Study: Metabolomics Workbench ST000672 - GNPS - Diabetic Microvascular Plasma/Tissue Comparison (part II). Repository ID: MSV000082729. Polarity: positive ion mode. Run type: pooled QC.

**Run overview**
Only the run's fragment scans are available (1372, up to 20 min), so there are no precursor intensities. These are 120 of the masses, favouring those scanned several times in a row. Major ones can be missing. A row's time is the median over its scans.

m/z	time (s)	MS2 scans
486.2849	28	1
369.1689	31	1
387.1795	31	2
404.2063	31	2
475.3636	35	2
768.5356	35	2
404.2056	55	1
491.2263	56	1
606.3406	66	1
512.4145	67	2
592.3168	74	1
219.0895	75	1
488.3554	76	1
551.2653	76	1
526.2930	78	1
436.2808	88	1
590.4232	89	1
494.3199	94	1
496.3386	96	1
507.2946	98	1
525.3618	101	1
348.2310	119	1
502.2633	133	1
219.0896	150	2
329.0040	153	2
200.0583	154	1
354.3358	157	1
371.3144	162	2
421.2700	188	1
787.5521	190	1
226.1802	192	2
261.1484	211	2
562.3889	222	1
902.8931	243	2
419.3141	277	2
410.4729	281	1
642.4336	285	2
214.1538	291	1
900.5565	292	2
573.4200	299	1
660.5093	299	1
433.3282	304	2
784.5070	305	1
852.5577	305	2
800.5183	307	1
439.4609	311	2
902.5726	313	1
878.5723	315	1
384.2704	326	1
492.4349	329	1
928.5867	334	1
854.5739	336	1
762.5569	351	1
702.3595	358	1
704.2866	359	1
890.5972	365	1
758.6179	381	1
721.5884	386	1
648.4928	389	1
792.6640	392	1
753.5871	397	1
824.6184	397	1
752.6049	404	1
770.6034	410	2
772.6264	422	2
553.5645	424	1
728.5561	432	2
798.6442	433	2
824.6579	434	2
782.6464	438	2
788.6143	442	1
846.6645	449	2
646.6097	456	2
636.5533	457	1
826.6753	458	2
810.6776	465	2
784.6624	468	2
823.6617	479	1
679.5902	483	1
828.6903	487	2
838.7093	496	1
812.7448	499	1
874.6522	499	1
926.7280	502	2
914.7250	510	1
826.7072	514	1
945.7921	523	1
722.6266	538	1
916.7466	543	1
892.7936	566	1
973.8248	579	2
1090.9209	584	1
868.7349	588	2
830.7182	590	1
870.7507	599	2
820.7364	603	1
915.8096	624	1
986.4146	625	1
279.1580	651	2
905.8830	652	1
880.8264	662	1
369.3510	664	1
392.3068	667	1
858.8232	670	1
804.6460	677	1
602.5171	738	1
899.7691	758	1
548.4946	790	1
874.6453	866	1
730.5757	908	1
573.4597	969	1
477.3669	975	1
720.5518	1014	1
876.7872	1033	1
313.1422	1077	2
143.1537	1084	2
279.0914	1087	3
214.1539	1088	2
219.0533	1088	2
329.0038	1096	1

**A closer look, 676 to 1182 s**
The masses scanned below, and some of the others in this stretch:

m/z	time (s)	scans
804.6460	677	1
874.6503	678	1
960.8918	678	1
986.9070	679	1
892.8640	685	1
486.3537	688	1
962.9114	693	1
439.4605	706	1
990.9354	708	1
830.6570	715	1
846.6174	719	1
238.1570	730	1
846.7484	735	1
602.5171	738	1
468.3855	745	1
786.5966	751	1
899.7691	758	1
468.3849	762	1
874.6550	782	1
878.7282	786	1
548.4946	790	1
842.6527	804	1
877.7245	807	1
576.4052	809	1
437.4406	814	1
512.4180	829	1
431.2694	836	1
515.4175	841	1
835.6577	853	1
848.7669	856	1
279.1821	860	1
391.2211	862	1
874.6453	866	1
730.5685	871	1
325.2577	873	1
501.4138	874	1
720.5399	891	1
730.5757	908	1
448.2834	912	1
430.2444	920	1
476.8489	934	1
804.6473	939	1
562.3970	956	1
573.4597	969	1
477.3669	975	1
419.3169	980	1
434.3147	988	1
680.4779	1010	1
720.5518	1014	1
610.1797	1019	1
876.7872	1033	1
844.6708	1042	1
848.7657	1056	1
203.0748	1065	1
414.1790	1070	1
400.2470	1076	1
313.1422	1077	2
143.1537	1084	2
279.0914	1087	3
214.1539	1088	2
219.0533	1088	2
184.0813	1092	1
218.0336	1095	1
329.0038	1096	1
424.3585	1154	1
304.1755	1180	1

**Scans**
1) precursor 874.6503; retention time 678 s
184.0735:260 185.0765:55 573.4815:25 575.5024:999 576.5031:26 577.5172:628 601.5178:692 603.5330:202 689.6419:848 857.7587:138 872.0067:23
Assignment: PS 42:1, C48H92NO10P, [M+H]+; phosphatidylserine by its class-specific fragments.
Fragment ions: 575.5024 = C37H67O4+; 577.5172 = C37H69O4+; 601.5178 = C39H69O4+; 603.5330 = C39H71O4+; 689.6419 = C45H85O4+

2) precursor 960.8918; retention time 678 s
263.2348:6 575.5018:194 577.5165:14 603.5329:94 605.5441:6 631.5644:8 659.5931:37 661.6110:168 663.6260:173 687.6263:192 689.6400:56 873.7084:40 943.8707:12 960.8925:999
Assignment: Lipid: TG 58:2 (C61H114O6, [M+NH4]+).
Fragment ions: 575.5018 = C37H67O4+; 577.5165 = C37H69O4+; 603.5329 = C39H71O4+; 631.5644 = C41H75O4+; 661.6110 = C43H81O4+; 663.6260 = C43H83O4+; 687.6263 = C45H83O4+; 943.8707 = C61H115O6+ (NH3 lost); 960.8925 = C61H118NO6+ (precursor)

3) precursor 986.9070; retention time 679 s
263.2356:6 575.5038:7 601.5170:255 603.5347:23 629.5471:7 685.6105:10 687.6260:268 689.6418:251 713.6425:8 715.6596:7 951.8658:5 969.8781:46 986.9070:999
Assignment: [M+NH4]+ of TG 60:3, C63H116O6 (rule-based lipid annotation).
Fragment ions: 601.5170 = C39H69O4+; 603.5347 = C39H71O4+; 687.6260 = C45H83O4+; 689.6418 = C45H85O4+; 986.9070 = C63H120NO6+ (precursor)

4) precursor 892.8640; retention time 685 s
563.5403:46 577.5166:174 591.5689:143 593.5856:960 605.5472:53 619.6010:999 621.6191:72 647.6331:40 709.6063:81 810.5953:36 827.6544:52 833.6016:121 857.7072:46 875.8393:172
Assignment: Best ion formula, uncertain: C57H114NO5+.
Fragment ions: 563.5403 = C37H71O3+; 591.5689 = C39H75O3+; 593.5856 = C39H77O3+; 619.6010 = C41H79O3+; 621.6191 = C41H81O3+; 647.6331 = C43H83O3+; 875.8393 = C57H111O5+ (NH3 lost)

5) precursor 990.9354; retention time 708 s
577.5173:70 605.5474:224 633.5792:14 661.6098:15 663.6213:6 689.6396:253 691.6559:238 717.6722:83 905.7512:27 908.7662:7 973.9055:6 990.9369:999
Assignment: Level 3: TG 60:1 | C63H120O6 | [M+NH4]+.
Fragment ions: 577.5173 = C37H69O4+; 605.5474 = C39H73O4+; 633.5792 = C41H77O4+; 661.6098 = C43H81O4+; 717.6722 = C47H89O4+; 990.9369 = C63H124NO6+ (precursor)

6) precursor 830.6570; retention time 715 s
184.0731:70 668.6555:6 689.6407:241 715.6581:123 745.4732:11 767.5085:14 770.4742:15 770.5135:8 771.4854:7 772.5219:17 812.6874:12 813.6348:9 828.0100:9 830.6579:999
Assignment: Level 4: C47H93NO8P+.
Fragment ions: 184.0731 = C5H15NO4P+; 689.6407 = C45H85O4+; 830.6579 = C47H93NO8P+ (precursor)

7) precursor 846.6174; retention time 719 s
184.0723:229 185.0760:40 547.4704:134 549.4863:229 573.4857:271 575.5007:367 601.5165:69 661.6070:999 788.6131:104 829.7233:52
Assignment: C46H89NO10P+; most likely C46H88NO10P as [M+H]+. No structure assigned. Confidence 0.89. Likely class: Glycerophospholipids.
Fragment ions: 547.4704 = C35H63O4+; 549.4863 = C35H65O4+; 573.4857 = C37H65O4+; 575.5007 = C37H67O4+; 601.5165 = C39H69O4+; 788.6131 = C44H87NO8P+ (C2H2O2 lost)

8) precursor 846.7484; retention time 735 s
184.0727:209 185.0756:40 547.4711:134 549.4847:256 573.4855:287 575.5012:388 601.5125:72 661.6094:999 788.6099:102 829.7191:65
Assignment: [M+NH4]+ of TG 50:3, C53H96O6 (rule-based lipid annotation).
Fragment ions: 547.4711 = C35H63O4+; 549.4847 = C35H65O4+; 573.4855 = C37H65O4+; 575.5012 = C37H67O4+; 661.6094 = C43H81O4+

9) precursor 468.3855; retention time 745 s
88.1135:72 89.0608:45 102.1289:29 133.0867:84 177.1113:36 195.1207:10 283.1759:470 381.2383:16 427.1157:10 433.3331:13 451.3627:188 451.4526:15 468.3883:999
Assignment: C24H54NO7+; most likely C24H50O7 as [M+NH4]+. No structure assigned. Confidence 0.85. Likely class: Organooxygen compounds. This scan alone may not settle the call.
Candidates for C24H50O7 [M+NH4]+, with the chance of each: Hexaethylene glycol monododecyl ether, CCCCCCCCCCCCOCCOCCOCCOCCOCCOCCO, p=36%; CCCCCCCCCCC(C)OCCOCCOCCOCCOCCOCCO (in silico), p=3%; CCCCCCCC(CCCC)OCCOCCOCCOCCOCCOCCO, p=3%; not listed, p=58%
Fragment ions: 283.1759 = C12H27O7+; 451.3627 = C24H51O7+ (NH3 lost); 468.3883 = C24H54NO7+ (precursor)

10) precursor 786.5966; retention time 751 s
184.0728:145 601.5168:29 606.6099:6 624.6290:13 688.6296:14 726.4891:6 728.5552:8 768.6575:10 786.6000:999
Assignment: Fragments are those of a phosphatidylcholine. Mass fits PC 36:2, C44H84NO8P, as [M+H]+.
Fragment ions: 184.0728 = C5H15NO4P+; 601.5168 = C39H69O4+; 624.6290 = C40H82NO3+; 728.5552 = C41H79NO7P+ (C3H6O lost); 786.6000 = C44H85NO8P+ (precursor)

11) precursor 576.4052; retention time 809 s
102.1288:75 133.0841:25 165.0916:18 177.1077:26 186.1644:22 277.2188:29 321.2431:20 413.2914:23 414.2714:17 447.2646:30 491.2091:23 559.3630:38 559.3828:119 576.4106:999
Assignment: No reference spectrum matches. No confident formula. Mass differences fit NH3 to 559.3828. Small ions: 165.0916 C10H13O2+.

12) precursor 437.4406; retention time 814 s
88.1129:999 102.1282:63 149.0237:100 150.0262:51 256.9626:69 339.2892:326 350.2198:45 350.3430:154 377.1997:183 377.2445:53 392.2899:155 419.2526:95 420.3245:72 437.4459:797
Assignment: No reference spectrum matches. No confident formula. Small ions: 102.1282 C6H16N+, 88.1129 C5H14N+.

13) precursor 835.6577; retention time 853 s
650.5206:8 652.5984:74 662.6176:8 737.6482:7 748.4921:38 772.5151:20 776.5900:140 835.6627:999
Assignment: Lipid SM 42:2;O2 (C47H93N2O6P, [M+Na]+); chains and positions are not fixed. Confidence 0.94.
Fragment ions: 776.5900 = C44H84NNaO6P+ (C3H9N lost); 835.6627 = C47H93N2NaO6P+ (precursor)

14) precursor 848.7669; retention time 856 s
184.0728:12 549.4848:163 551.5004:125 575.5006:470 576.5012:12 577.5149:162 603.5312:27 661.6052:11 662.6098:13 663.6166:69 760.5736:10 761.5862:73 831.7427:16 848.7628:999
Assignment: [M+NH4]+ of TG 50:2, C53H98O6 (rule-based lipid annotation).
Fragment ions: 549.4848 = C35H65O4+; 551.5004 = C35H67O4+; 575.5006 = C37H67O4+; 848.7628 = C53H102NO6+ (precursor)

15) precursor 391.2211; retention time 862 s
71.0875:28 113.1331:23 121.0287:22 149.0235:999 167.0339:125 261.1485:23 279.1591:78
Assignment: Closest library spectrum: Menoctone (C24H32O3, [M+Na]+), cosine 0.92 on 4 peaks; too weak to name it. No confident formula.

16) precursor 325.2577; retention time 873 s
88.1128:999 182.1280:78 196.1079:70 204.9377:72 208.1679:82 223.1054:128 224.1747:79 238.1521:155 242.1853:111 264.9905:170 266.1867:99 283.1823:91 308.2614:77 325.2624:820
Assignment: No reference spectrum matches. No confident formula. Small ions: 88.1128 C5H14N+.

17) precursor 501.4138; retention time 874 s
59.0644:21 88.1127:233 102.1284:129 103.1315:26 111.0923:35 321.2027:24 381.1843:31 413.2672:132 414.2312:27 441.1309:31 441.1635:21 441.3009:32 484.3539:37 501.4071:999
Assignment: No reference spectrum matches. No confident formula. Small ions: 111.0923 C6H11N2+, 102.1284 C6H16N+, 88.1127 C5H14N+.

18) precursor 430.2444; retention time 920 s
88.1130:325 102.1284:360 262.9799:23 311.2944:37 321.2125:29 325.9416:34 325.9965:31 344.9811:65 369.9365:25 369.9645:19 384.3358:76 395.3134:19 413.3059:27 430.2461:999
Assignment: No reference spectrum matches. No confident formula. Small ions: 102.1284 C6H16N+, 88.1130 C5H14N+.

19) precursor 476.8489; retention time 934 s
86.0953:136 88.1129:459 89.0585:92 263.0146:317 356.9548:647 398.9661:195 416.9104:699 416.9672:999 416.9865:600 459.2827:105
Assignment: Likely inorganic or metal-containing ion. Confidence 0.65.

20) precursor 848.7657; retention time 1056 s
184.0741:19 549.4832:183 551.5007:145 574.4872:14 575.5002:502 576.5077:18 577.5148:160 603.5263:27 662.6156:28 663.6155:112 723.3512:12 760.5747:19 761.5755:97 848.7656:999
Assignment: Precursor ion composition C53H102NO6+; no structure assigned.
Fragment ions: 551.5007 = C35H67O4+; 575.5002 = C37H67O4+; 848.7656 = C53H102NO6+ (precursor)

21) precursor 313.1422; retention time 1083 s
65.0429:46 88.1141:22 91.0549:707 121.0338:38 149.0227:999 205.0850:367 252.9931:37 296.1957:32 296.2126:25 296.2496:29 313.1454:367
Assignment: [M+H]+ of C19H20O4; probably Benzyl butyl phthalate, CCCCOC(=O)c1ccccc1C(=O)OCc1ccccc1 or a near isomer. Confidence 0.81. Likely class: Benzene and substituted derivatives.
Candidates for C19H20O4 [M+H]+, with the chance of each: Benzyl butyl phthalate, CCCCOC(=O)c1ccccc1C(=O)OCc1ccccc1, p=45%; not listed, p=55%
Fragment ions: 91.0549 = C7H7+; 149.0227 = C8H5O3+; 205.0850 = C12H13O3+; 313.1454 = C19H21O4+ (precursor)

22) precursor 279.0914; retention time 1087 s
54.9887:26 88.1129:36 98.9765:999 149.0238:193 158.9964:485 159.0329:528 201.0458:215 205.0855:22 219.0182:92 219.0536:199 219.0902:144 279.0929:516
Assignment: Composition C18H16OP+; not identified further. Some main peaks are unassigned, so the spectrum may be mixed.

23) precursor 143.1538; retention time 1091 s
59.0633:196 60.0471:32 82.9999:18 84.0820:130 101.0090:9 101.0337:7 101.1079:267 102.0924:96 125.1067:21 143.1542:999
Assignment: Best ion formula, uncertain: C8H19N2+. The call may need more than this one scan.

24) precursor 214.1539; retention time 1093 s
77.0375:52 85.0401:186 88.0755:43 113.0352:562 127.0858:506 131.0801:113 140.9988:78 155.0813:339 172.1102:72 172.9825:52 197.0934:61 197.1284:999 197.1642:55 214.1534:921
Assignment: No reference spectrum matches. Formula candidates: C10H20N3O2+, score 0.95. If right, neutral C10H19N3O2, [M+H]+. Assuming C10H20N3O2+: peaks explained: 197.1284 C10H17N2O2+, 155.0813 C7H11N2O2+, 127.0858 C6H11N2O+, 113.0352 C4H5N2O2+, 88.0755 C4H10NO+, 85.0401 C3H5N2O+. Mass differences fit NH3 to 197.1284, C3H9N to 155.0813.

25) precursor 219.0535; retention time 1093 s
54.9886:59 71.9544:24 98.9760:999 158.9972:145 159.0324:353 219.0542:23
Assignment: Likely metal adduct ion. Confidence 0.60.

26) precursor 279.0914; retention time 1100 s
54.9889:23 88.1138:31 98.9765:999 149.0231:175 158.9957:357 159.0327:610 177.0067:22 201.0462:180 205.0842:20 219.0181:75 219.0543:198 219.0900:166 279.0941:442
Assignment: Likely metal adduct ion. Confidence 0.62.

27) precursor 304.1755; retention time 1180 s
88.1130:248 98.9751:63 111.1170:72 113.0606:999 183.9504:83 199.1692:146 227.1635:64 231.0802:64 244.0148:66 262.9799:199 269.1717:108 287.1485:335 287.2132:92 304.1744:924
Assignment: Composition C14H26NO6+; not identified further. Confidence 0.91.
Fragment ions: 111.1170 = C8H15+; 113.0606 = C6H9O2+; 199.1692 = C12H23O2+; 227.1635 = C13H23O3+ (CH3NO3 lost); 287.1485 = C14H23O6+ (NH3 lost); 304.1744 = C14H26NO6+ (precursor)

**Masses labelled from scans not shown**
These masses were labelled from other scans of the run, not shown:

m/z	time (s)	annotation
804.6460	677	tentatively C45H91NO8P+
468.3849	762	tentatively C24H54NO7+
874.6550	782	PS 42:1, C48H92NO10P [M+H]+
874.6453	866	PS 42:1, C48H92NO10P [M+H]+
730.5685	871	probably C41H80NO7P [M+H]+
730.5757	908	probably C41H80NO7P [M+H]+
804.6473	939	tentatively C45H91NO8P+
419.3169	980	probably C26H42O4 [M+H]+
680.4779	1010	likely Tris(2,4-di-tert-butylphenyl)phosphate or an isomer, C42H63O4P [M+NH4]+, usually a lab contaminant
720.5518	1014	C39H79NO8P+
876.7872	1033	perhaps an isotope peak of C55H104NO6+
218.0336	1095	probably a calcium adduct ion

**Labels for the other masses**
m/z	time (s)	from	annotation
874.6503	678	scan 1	PS 42:1, C48H92NO10P [M+H]+
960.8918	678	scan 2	TG 58:2, C61H114O6 [M+NH4]+
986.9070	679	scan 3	TG 60:3, C63H116O6 [M+NH4]+
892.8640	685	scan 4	tentatively C57H114NO5+
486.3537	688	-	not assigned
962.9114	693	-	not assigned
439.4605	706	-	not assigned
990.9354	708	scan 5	TG 60:1, C63H120O6 [M+NH4]+
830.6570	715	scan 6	C47H93NO8P+
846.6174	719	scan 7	probably C46H88NO10P [M+H]+
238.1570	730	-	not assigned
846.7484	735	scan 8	TG 50:3, C53H96O6 [M+NH4]+
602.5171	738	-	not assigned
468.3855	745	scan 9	probably C24H50O7 [M+NH4]+
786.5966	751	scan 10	PC 36:2, C44H84NO8P [M+H]+
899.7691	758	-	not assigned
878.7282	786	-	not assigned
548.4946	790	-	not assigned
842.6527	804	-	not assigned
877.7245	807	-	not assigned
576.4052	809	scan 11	not assigned
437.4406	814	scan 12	not assigned
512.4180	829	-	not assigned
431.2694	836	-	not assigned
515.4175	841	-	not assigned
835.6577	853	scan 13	SM 42:2;O2, C47H93N2O6P [M+Na]+
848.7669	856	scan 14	TG 50:2, C53H98O6 [M+NH4]+
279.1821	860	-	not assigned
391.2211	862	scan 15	not assigned
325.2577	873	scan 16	not assigned
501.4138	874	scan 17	not assigned
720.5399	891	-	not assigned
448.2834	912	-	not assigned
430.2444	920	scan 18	not assigned
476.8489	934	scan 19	probably an inorganic or metal-containing ion
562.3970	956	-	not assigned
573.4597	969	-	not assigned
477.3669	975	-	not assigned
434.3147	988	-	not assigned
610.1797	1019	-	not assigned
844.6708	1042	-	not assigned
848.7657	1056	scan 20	C53H102NO6+
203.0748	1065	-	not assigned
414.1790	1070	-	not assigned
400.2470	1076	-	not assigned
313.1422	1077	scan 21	likely Benzyl butyl phthalate or an isomer, C19H20O4 [M+H]+, usually a lab contaminant
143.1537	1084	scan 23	tentatively C8H19N2+
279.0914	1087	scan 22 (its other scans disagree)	probably C18H16OP+ (the spectrum may be mixed)
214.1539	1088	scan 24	not assigned
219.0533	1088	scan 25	probably a metal adduct ion
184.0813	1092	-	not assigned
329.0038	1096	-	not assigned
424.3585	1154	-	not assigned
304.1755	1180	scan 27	C14H26NO6+